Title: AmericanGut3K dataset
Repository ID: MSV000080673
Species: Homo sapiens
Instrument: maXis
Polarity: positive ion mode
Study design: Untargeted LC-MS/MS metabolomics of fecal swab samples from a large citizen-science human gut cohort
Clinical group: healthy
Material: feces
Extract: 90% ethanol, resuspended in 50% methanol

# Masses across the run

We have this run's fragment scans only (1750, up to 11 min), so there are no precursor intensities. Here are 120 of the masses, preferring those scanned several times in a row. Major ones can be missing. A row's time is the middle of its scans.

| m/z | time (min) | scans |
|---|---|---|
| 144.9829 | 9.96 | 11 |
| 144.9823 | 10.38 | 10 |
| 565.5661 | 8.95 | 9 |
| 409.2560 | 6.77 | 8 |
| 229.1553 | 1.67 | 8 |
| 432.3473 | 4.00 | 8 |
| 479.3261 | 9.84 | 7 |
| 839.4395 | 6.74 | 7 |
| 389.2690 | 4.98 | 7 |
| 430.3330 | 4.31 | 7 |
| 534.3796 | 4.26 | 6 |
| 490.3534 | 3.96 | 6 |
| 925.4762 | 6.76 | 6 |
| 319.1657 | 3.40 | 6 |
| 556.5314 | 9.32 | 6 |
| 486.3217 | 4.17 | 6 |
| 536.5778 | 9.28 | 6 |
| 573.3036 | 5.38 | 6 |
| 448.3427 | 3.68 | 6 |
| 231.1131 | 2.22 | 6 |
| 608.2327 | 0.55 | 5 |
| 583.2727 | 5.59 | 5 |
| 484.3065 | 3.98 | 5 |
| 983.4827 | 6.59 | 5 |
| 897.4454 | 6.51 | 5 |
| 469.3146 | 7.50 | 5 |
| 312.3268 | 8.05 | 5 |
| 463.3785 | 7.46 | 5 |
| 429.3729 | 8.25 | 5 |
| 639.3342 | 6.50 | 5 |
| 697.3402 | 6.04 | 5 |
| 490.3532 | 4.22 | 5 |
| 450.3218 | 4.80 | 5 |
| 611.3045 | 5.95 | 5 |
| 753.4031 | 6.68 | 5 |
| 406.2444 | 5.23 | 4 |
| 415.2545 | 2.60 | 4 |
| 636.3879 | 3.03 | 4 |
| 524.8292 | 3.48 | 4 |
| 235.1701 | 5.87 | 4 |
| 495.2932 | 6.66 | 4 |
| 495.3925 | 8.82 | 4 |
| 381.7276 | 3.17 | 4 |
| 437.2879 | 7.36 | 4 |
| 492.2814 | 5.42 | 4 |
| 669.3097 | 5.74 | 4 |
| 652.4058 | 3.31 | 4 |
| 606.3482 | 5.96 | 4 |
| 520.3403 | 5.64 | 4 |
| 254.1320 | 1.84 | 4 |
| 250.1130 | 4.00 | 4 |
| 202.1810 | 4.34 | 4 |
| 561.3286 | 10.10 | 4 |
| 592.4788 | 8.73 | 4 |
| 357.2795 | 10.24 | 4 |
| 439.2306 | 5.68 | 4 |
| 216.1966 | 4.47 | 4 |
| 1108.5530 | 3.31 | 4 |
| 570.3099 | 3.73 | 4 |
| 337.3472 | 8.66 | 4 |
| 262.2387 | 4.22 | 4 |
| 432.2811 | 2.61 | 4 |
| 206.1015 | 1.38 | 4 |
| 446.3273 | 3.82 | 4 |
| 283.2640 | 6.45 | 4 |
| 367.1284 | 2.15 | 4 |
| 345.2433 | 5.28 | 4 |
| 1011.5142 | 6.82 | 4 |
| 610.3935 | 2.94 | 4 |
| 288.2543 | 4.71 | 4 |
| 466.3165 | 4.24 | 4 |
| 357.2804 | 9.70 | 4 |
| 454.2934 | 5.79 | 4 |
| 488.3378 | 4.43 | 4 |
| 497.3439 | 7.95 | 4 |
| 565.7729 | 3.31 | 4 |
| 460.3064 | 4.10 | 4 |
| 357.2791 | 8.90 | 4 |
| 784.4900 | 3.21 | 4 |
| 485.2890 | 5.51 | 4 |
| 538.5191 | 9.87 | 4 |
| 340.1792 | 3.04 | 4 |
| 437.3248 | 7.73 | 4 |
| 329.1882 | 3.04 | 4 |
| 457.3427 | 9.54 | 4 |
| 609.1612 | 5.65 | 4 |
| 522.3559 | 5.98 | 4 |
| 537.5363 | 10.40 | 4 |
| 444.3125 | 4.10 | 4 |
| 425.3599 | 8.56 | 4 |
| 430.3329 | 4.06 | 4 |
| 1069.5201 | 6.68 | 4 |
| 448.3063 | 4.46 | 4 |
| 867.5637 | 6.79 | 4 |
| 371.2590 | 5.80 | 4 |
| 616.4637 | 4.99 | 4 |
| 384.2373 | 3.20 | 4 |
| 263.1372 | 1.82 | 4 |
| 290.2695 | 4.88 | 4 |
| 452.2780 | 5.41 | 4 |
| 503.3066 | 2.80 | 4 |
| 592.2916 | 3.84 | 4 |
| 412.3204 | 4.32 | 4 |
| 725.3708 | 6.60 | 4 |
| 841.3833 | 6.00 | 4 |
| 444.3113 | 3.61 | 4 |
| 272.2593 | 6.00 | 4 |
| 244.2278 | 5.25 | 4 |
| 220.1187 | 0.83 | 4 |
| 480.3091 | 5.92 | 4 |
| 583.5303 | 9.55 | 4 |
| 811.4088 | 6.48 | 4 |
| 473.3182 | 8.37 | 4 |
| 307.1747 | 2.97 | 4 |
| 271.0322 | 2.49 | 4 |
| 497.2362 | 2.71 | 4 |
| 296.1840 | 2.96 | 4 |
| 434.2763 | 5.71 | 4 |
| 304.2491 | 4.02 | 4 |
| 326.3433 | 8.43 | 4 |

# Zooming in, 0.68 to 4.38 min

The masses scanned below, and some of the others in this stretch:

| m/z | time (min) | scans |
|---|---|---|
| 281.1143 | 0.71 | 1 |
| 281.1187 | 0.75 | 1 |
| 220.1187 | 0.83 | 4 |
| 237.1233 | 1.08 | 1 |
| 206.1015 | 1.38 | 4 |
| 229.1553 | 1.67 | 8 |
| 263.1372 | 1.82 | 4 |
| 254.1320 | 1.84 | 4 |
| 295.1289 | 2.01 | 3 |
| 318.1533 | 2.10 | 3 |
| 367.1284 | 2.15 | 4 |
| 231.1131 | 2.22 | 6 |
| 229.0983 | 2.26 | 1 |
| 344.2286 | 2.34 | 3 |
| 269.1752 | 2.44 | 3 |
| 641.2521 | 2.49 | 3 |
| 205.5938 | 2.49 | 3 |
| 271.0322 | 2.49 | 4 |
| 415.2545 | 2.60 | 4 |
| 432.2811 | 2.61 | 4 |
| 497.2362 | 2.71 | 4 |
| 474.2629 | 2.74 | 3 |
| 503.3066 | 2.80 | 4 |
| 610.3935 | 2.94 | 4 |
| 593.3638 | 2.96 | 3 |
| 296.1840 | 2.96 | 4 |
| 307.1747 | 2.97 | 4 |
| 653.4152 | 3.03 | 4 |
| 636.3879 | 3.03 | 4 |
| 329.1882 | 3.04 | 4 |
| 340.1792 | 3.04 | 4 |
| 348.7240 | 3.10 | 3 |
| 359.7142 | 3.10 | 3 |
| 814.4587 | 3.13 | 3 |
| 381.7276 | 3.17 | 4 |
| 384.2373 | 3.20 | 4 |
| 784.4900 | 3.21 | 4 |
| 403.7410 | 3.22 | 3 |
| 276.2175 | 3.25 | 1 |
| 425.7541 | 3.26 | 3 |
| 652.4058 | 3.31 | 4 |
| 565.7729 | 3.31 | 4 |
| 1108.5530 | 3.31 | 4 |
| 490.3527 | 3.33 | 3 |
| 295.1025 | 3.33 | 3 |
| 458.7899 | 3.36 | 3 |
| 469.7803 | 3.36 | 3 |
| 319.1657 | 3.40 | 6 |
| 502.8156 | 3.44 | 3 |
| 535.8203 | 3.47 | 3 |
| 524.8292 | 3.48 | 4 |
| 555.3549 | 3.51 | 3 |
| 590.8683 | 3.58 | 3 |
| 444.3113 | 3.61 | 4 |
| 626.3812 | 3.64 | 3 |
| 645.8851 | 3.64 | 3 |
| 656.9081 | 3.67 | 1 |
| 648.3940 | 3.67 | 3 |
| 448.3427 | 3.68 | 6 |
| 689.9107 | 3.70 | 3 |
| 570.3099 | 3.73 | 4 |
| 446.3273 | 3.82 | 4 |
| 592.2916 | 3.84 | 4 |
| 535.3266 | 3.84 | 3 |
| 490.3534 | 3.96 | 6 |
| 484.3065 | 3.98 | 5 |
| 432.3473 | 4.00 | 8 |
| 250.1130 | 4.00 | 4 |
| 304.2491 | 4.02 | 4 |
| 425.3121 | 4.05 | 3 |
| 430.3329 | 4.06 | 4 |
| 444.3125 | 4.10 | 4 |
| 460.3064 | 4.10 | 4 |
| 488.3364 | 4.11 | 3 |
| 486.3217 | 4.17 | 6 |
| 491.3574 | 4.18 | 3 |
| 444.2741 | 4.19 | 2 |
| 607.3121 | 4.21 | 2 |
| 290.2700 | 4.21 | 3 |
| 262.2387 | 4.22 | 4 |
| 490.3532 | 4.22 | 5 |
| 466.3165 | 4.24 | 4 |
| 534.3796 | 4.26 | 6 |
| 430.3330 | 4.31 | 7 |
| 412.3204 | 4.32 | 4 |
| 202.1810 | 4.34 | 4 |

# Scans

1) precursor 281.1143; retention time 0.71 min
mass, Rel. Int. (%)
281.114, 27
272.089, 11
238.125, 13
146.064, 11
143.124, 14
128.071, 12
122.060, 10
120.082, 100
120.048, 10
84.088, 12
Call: Best ion formula, uncertain: C14H13N6O+.

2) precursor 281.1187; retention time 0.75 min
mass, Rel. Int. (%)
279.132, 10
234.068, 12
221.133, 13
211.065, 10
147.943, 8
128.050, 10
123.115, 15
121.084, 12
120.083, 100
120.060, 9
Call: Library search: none. No formula scored well. Low-mass fragments fit 128.050 C9H6N+.

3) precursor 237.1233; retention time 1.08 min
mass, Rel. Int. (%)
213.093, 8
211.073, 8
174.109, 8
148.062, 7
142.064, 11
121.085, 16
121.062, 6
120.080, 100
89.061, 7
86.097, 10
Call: C12H17N2O3+; most likely C12H16N2O3 as [M+H]+. No structure assigned. Confidence 0.93. Likely class: Carboxylic acids and derivatives.
Peaks:
  86.097 = C5H12N+ (C7H5NO3 lost)
  120.080 = C8H10N+ (C4H7NO3 lost)
  142.064 = C10H8N+

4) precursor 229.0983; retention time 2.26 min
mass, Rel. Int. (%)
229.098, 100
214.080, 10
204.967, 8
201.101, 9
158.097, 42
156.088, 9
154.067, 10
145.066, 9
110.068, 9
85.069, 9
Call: Best ion formula, uncertain: C13H13N2O2+. A better scan would help confirm this.

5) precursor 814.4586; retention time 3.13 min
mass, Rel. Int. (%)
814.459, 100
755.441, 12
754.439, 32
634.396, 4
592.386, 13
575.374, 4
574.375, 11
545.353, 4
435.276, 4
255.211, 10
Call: Best ion formula, uncertain: C34H72NO20+. A better scan would help confirm this. Confidence 0.75.
Peaks:
  255.211 = C19H27+
  545.353 = C25H53O12+
  634.396 = C28H60NO14+ (C6H12O6 lost)
  754.439 = C32H68NO18+ (C2H4O2 lost)
  814.459 = precursor

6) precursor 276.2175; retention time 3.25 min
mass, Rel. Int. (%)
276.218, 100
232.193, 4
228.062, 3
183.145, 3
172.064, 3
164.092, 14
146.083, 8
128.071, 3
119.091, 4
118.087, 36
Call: C14H30NO4+; most likely C14H29NO4 as [M+H]+. No structure assigned. Confidence 0.90.
Peaks:
  118.087 = C5H12NO2+ (C9H18O2 lost)
  128.071 = C6H10NO2+
  164.092 = C6H14NO4+ (C8H16 lost)
  276.218 = precursor

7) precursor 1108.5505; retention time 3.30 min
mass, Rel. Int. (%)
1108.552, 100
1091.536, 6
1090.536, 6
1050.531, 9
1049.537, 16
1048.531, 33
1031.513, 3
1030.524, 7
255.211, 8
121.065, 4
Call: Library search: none. No formula scored well. Losses from the precursor: H2O to 1090.536, C2H4O2 to 1048.531. Low-mass fragments fit 121.065 C8H9O+.

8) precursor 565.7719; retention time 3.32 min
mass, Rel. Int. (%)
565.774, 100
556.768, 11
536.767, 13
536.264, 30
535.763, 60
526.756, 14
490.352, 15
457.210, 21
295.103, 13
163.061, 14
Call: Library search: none. No formula scored well.

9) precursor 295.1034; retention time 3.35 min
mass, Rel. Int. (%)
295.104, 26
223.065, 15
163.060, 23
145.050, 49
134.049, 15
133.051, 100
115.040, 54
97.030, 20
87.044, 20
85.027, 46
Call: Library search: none. No formula scored well. Losses from the precursor: C5H8O4 to 163.060, C6H10O5 to 133.051, C6H12O6 to 115.040. Low-mass fragments fit 87.044 C4H7O2+.

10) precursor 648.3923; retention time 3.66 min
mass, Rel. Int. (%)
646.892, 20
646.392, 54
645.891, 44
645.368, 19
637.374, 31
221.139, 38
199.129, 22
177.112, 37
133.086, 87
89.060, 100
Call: Best ion formula, uncertain: C32H58NO12+. A better scan would help confirm this. Confidence 0.83.
Peaks:
  89.060 = C4H9O2+
  133.086 = C6H13O3+
  177.112 = C8H17O4+
  221.139 = C13H19NO2+•

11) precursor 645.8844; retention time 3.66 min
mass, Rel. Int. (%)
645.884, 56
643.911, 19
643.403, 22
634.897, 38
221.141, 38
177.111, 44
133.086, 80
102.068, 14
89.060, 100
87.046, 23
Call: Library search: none. No formula scored well. Low-mass fragments fit 133.086 C6H13O3+, 89.060 C4H9O2+. Possible markers: 133.086 (polyethylene glycol unit), 89.060 (polyethylene glycol unit).

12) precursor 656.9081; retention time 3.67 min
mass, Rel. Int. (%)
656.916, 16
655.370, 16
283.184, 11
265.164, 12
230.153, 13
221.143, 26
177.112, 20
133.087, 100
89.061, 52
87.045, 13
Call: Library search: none. No formula scored well. Low-mass fragments fit 133.087 C6H13O3+, 87.045 C4H7O2+. Possible markers: 133.087 (polyethylene glycol unit).

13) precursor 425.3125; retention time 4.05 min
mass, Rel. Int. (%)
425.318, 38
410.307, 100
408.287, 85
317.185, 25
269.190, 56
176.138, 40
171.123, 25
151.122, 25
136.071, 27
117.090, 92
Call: Best ion formula, uncertain: C21H45O8+. A better scan would help confirm this. Some main peaks are unassigned, so the spectrum may be mixed.

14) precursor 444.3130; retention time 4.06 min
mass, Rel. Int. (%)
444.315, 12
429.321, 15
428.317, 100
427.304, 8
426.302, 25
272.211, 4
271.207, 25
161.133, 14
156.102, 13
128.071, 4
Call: The ion is C27H42NO4+. A better scan would help confirm this.

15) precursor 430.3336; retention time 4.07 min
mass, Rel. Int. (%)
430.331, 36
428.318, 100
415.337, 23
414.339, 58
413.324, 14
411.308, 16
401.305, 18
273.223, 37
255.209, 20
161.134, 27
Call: Best ion formula, uncertain: C27H44NO3+. A better scan would help confirm this.

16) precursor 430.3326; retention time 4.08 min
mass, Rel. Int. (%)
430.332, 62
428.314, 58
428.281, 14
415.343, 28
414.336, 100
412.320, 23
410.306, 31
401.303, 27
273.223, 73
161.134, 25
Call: Best ion formula, uncertain: C27H44NO3+. Possibly formed in the source.

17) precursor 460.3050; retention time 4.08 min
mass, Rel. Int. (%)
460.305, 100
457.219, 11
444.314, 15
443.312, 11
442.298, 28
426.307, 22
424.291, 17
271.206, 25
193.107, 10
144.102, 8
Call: Best ion formula, uncertain: C27H42NO5+.

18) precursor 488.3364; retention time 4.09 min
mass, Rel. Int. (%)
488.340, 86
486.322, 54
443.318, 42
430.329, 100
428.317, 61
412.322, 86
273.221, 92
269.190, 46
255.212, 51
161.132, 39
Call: Best ion formula, uncertain: C29H46NO5+. Confidence 0.80. Likely class: Steroids and steroid derivatives.
Peaks:
  161.132 = C12H17+
  255.212 = C19H27+
  269.190 = C19H25O+
  273.221 = C19H29O+
  412.322 = C27H42NO2+ (C2H4O3 lost)
  428.317 = C27H42NO3+ (C2H4O2 lost)
  430.329 = C27H44NO3+ (C2H2O2 lost)
  488.340 = precursor

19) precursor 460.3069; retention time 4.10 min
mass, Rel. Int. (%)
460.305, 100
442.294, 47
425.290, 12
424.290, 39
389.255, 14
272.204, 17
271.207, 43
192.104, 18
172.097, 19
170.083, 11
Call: Best ion formula, uncertain: C27H42NO5+.

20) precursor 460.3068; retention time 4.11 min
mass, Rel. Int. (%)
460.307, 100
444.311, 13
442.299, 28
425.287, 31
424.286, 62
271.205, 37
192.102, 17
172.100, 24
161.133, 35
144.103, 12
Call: Best ion formula, uncertain: C27H42NO5+. Confidence 0.58.
Peaks:
  161.133 = C12H17+
  192.102 = C11H14NO2+
  271.205 = C19H27O+ (C8H15NO4 lost)
  424.286 = C27H38NO3+ (2 H2O lost)
  460.307 = precursor

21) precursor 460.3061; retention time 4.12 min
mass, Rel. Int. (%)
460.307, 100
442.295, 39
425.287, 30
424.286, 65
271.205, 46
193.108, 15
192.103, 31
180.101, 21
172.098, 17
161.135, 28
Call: Best ion formula, uncertain: C27H42NO5+. A better scan would help confirm this. Confidence 0.84.
Peaks:
  180.101 = C10H14NO2+
  192.103 = C11H14NO2+
  271.205 = C19H27O+ (C8H15NO4 lost)
  424.286 = C27H38NO3+ (2 H2O lost)
  442.295 = C27H40NO4+ (H2O lost)
  460.307 = precursor

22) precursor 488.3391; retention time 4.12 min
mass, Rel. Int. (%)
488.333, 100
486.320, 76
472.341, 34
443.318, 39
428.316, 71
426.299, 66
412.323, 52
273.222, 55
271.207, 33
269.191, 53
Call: C29H46NO5+; most likely C29H45NO5 as [M+H]+. No structure assigned.

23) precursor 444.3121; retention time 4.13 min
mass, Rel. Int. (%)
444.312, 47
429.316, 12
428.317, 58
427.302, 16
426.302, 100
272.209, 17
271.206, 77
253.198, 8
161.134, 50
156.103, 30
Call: Best ion formula, uncertain: C27H42NO4+. Possibly formed in the source.

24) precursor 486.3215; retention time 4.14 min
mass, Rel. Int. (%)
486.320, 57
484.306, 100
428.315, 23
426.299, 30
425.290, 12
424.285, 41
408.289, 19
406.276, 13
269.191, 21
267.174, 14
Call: C29H44NO5+; most likely C29H43NO5 as [M+H]+. No structure assigned. Confidence 0.74. Likely class: Steroids and steroid derivatives.
Peaks:
  267.174 = C19H23O+
  269.191 = C19H25O+
  408.289 = C27H38NO2+ (C2H6O3 lost)
  424.285 = C27H38NO3+ (C2H6O2 lost)
  426.299 = C27H40NO3+ (C2H4O2 lost)
  428.315 = C27H42NO3+ (C2H2O2 lost)
  486.320 = precursor

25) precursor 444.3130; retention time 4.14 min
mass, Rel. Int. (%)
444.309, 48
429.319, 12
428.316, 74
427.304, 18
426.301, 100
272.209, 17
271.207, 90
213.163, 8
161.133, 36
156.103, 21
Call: C27H42NO4+; most likely C27H41NO4 as [M+H]+. No structure assigned. Confidence 0.83. Likely class: Steroids and steroid derivatives.
Candidates for C27H41NO4 [M+H]+, with the chance of each:
  CC1C2C(CC3C4CCC5CC(=O)CCC5(C)C4CCC32C)OC12CCC(C(=O)O)CN2 (in silico) (0.10)
  something else (0.90)
Peaks:
  161.133 = C12H17+
  213.163 = C16H21+
  271.207 = C19H27O+ (C8H15NO3 lost)
  426.301 = C27H40NO3+ (H2O lost)
  444.309 = precursor

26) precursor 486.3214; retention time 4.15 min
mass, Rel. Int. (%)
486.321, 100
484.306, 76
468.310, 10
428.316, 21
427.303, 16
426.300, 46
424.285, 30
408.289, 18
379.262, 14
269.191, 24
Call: Best ion formula, uncertain: C29H44NO5+. Confidence 0.76. Likely class: Steroids and steroid derivatives.
Peaks:
  269.191 = C19H25O+
  379.262 = C26H35O2+ (C3H9NO3 lost)
  408.289 = C27H38NO2+ (C2H6O3 lost)
  424.285 = C27H38NO3+ (C2H6O2 lost)
  426.300 = C27H40NO3+ (C2H4O2 lost)
  428.316 = C27H42NO3+ (C2H2O2 lost)
  468.310 = C29H42NO4+ (H2O lost)
  486.321 = precursor

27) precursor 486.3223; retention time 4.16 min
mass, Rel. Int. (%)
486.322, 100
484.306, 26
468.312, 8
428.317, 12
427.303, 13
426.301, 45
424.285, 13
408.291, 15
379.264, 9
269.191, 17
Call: C29H44NO5+; most likely C29H43NO5 as [M+H]+. No structure assigned. Confidence 0.81.
Peaks:
  269.191 = C19H25O+
  379.264 = C26H35O2+ (C3H9NO3 lost)
  408.291 = C27H38NO2+ (C2H6O3 lost)
  424.285 = C27H38NO3+ (C2H6O2 lost)
  426.301 = C27H40NO3+ (C2H4O2 lost)
  428.317 = C27H42NO3+ (C2H2O2 lost)
  468.312 = C29H42NO4+ (H2O lost)
  486.322 = precursor

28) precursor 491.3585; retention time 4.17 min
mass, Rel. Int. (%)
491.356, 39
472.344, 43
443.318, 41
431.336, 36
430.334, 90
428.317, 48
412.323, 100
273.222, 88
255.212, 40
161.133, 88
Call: Best ion formula, uncertain: C29H48NO5+. The selected precursor is its M+1 isotope peak. Confidence 0.71.

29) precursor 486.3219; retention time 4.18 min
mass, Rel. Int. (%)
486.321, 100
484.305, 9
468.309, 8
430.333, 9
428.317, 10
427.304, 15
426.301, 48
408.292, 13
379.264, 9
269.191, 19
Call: C29H44NO5+; most likely C29H43NO5 as [M+H]+. No structure assigned. Confidence 0.82.
Peaks:
  379.264 = C26H35O2+ (C3H9NO3 lost)
  426.301 = C27H40NO3+ (C2H4O2 lost)
  428.317 = C27H42NO3+ (C2H2O2 lost)
  430.333 = C27H44NO3+ (C2O2 lost)
  468.309 = C29H42NO4+ (H2O lost)
  486.321 = precursor

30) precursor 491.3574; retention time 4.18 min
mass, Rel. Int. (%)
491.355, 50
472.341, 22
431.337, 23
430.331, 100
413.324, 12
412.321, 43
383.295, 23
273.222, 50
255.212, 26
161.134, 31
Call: C29H48NO5+; most likely C29H47NO5 as [M+H]+. No structure assigned. Confidence 0.83. Likely class: Steroids and steroid derivatives. The selected precursor is its M+1 isotope peak.

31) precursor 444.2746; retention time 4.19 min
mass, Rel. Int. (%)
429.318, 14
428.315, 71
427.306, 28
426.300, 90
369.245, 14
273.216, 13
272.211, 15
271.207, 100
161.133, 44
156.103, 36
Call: Best ion formula, uncertain: C26H38NO5+.

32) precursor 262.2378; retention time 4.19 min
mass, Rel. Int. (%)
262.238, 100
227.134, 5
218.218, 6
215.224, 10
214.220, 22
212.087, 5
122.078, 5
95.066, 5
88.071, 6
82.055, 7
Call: Best ion formula, uncertain: C14H32NO3+. A better scan would help confirm this.

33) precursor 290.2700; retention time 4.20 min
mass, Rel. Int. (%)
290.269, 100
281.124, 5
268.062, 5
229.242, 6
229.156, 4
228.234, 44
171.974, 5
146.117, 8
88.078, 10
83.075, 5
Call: Best ion formula, uncertain: C16H36NO3+. A better scan would help confirm this.

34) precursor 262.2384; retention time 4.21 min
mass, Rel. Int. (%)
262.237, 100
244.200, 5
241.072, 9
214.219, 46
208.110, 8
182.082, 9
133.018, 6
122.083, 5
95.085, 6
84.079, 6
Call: Best ion formula, uncertain: C14H32NO3+. A better scan would help confirm this.

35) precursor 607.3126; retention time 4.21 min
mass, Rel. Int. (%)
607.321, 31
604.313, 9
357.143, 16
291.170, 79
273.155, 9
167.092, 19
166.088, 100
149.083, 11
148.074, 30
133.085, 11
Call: Best ion formula, uncertain: C33H43N4O7+. Confidence 0.86. Likely class: Tetrapyrroles and derivatives. A better scan would help confirm this.
Peaks:
  149.083 = C7H9N4+
  273.155 = C11H21N4O4+
  291.170 = C16H23N2O3+
  357.143 = C19H21N2O5+

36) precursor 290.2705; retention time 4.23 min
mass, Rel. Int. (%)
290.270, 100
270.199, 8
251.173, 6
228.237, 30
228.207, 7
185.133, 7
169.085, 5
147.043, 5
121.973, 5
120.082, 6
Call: Best ion formula, uncertain: C16H36NO3+. A better scan would help confirm this.

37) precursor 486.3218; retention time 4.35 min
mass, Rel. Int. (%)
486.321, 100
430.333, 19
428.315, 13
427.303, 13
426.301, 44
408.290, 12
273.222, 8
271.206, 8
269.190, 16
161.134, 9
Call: The ion is C29H44NO5+. A better scan would help confirm this. Confidence 0.94.
Candidates for C29H43NO5 [M+H]+, with the chance of each:
  CC(=O)OC12CCC3C4CC=C5CC(O)CCC5(C)C4C(=O)C3C1(C)N1CC(C)CC(O)C1C2C (0.17)
  something else (0.83)
Peaks:
  269.190 = C19H25O+
  271.206 = C19H27O+
  273.222 = C19H29O+
  408.290 = C27H38NO2+ (C2H6O3 lost)
  426.301 = C27H40NO3+ (C2H4O2 lost)
  428.315 = C27H42NO3+ (C2H2O2 lost)
  430.333 = C27H44NO3+ (C2O2 lost)
  486.321 = precursor

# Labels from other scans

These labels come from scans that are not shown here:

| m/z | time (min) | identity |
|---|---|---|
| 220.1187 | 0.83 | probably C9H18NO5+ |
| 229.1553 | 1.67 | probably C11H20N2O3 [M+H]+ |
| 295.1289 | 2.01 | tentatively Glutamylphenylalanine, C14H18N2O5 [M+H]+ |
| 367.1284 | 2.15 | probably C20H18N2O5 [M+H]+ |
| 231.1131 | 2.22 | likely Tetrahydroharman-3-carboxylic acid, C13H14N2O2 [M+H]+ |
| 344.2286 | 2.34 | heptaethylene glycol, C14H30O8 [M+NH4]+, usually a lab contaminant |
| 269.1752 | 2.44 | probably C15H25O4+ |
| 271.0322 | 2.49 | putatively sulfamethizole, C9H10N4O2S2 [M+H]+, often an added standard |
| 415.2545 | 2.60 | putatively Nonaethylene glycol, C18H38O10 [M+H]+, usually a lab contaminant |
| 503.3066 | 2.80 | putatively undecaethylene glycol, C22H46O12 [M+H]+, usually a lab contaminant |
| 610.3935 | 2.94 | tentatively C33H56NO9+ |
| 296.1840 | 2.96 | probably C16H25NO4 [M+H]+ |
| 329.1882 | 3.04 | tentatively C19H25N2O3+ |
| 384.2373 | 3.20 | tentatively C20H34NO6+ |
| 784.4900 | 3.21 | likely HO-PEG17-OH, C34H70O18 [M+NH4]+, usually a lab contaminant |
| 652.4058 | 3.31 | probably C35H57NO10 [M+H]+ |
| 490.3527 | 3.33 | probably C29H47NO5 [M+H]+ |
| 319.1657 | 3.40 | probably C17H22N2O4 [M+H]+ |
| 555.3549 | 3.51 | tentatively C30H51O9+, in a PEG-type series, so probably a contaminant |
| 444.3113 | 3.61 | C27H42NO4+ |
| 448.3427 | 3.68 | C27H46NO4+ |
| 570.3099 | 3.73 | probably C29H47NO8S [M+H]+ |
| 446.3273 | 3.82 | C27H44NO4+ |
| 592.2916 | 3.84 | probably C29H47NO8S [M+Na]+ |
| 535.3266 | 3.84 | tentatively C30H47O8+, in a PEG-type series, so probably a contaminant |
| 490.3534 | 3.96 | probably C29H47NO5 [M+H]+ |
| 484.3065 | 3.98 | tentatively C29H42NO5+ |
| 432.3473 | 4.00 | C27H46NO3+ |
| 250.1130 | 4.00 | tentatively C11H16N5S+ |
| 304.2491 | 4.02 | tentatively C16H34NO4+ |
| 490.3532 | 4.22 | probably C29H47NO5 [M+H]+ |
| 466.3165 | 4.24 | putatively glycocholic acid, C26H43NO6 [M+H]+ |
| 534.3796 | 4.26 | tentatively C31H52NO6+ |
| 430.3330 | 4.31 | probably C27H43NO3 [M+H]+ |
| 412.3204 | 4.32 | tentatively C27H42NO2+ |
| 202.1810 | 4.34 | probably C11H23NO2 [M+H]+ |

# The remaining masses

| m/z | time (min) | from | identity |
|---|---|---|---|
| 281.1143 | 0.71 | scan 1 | tentatively C14H13N6O+ |
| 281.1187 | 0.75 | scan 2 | not assigned |
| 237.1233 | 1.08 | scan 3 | probably C12H16N2O3 [M+H]+ |
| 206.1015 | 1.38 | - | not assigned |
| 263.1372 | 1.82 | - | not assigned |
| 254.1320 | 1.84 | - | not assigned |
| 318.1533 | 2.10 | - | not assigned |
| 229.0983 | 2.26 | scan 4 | tentatively C13H13N2O2+ |
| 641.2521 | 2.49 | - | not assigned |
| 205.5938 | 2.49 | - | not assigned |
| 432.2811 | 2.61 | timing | probably [M+NH4]+ of the molecule that gives 415.2545 (putatively Nonaethylene glycol), usually a lab contaminant |
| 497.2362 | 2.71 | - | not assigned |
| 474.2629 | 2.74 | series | probably an ethoxylated polymer, in a series with steps of C2H4O |
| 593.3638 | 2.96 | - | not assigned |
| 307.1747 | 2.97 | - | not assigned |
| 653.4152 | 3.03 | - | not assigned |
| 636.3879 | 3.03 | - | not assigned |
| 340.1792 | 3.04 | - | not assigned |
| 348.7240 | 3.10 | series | probably an ethoxylated polymer, in a series with steps of C2H4O |
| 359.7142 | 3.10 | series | probably an ethoxylated polymer, in a series with steps of C2H4O |
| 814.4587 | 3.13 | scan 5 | tentatively C34H72NO20+ |
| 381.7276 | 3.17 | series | probably an ethoxylated polymer, in a series with steps of C2H4O |
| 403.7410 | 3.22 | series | probably an ethoxylated polymer, in a series with steps of C2H4O |
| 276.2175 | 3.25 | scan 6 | probably C14H29NO4 [M+H]+ |
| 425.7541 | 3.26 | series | probably an ethoxylated polymer, in a series with steps of C2H4O |
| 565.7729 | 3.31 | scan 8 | not assigned |
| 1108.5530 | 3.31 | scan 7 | not assigned |
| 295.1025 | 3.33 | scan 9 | not assigned |
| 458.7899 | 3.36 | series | probably an ethoxylated polymer, in a series with steps of C2H4O |
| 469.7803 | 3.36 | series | probably an ethoxylated polymer, in a series with steps of C2H4O |
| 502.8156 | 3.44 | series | probably an ethoxylated polymer, in a series with steps of C2H4O |
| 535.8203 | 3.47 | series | probably an ethoxylated polymer, in a series with steps of C2H4O |
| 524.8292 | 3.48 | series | probably an ethoxylated polymer, in a series with steps of C2H4O |
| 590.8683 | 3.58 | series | probably an ethoxylated polymer, in a series with steps of C2H4O |
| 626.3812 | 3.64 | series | probably an ethoxylated polymer, in a series with steps of C2H4O |
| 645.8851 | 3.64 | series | probably an ethoxylated polymer, in a series with steps of C2H4O |
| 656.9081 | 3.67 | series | probably an ethoxylated polymer, in a series with steps of C2H4O |
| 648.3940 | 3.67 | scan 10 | tentatively C32H58NO12+, in a PEG-type series, so probably a contaminant |
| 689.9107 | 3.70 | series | probably an ethoxylated polymer, in a series with steps of C2H4O |
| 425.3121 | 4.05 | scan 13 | tentatively C21H45O8+ (the spectrum may be mixed) |
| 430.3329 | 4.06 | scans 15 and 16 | tentatively C27H44NO3+ |
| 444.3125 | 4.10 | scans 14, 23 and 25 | probably C27H41NO4 [M+H]+ |
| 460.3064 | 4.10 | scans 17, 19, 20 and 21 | tentatively C27H42NO5+ |
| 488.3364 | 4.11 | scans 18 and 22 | probably C29H45NO5 [M+H]+ |
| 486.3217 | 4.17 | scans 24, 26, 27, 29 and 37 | probably C29H43NO5 [M+H]+ |
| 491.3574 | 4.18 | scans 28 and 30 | perhaps an isotope peak of C29H48NO5+ |
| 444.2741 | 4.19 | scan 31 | tentatively C26H38NO5+ |
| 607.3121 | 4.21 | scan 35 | tentatively C33H43N4O7+ |
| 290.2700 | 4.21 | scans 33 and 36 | tentatively C16H36NO3+ |
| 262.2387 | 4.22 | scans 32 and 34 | tentatively C14H32NO3+ |

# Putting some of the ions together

- At 2.60 min, 2 masses probably come from one molecule, putatively Nonaethylene glycol (C18H38O10), usually a lab contaminant: 415.2545 [M+H]+ and 432.2811 [M+NH4]+.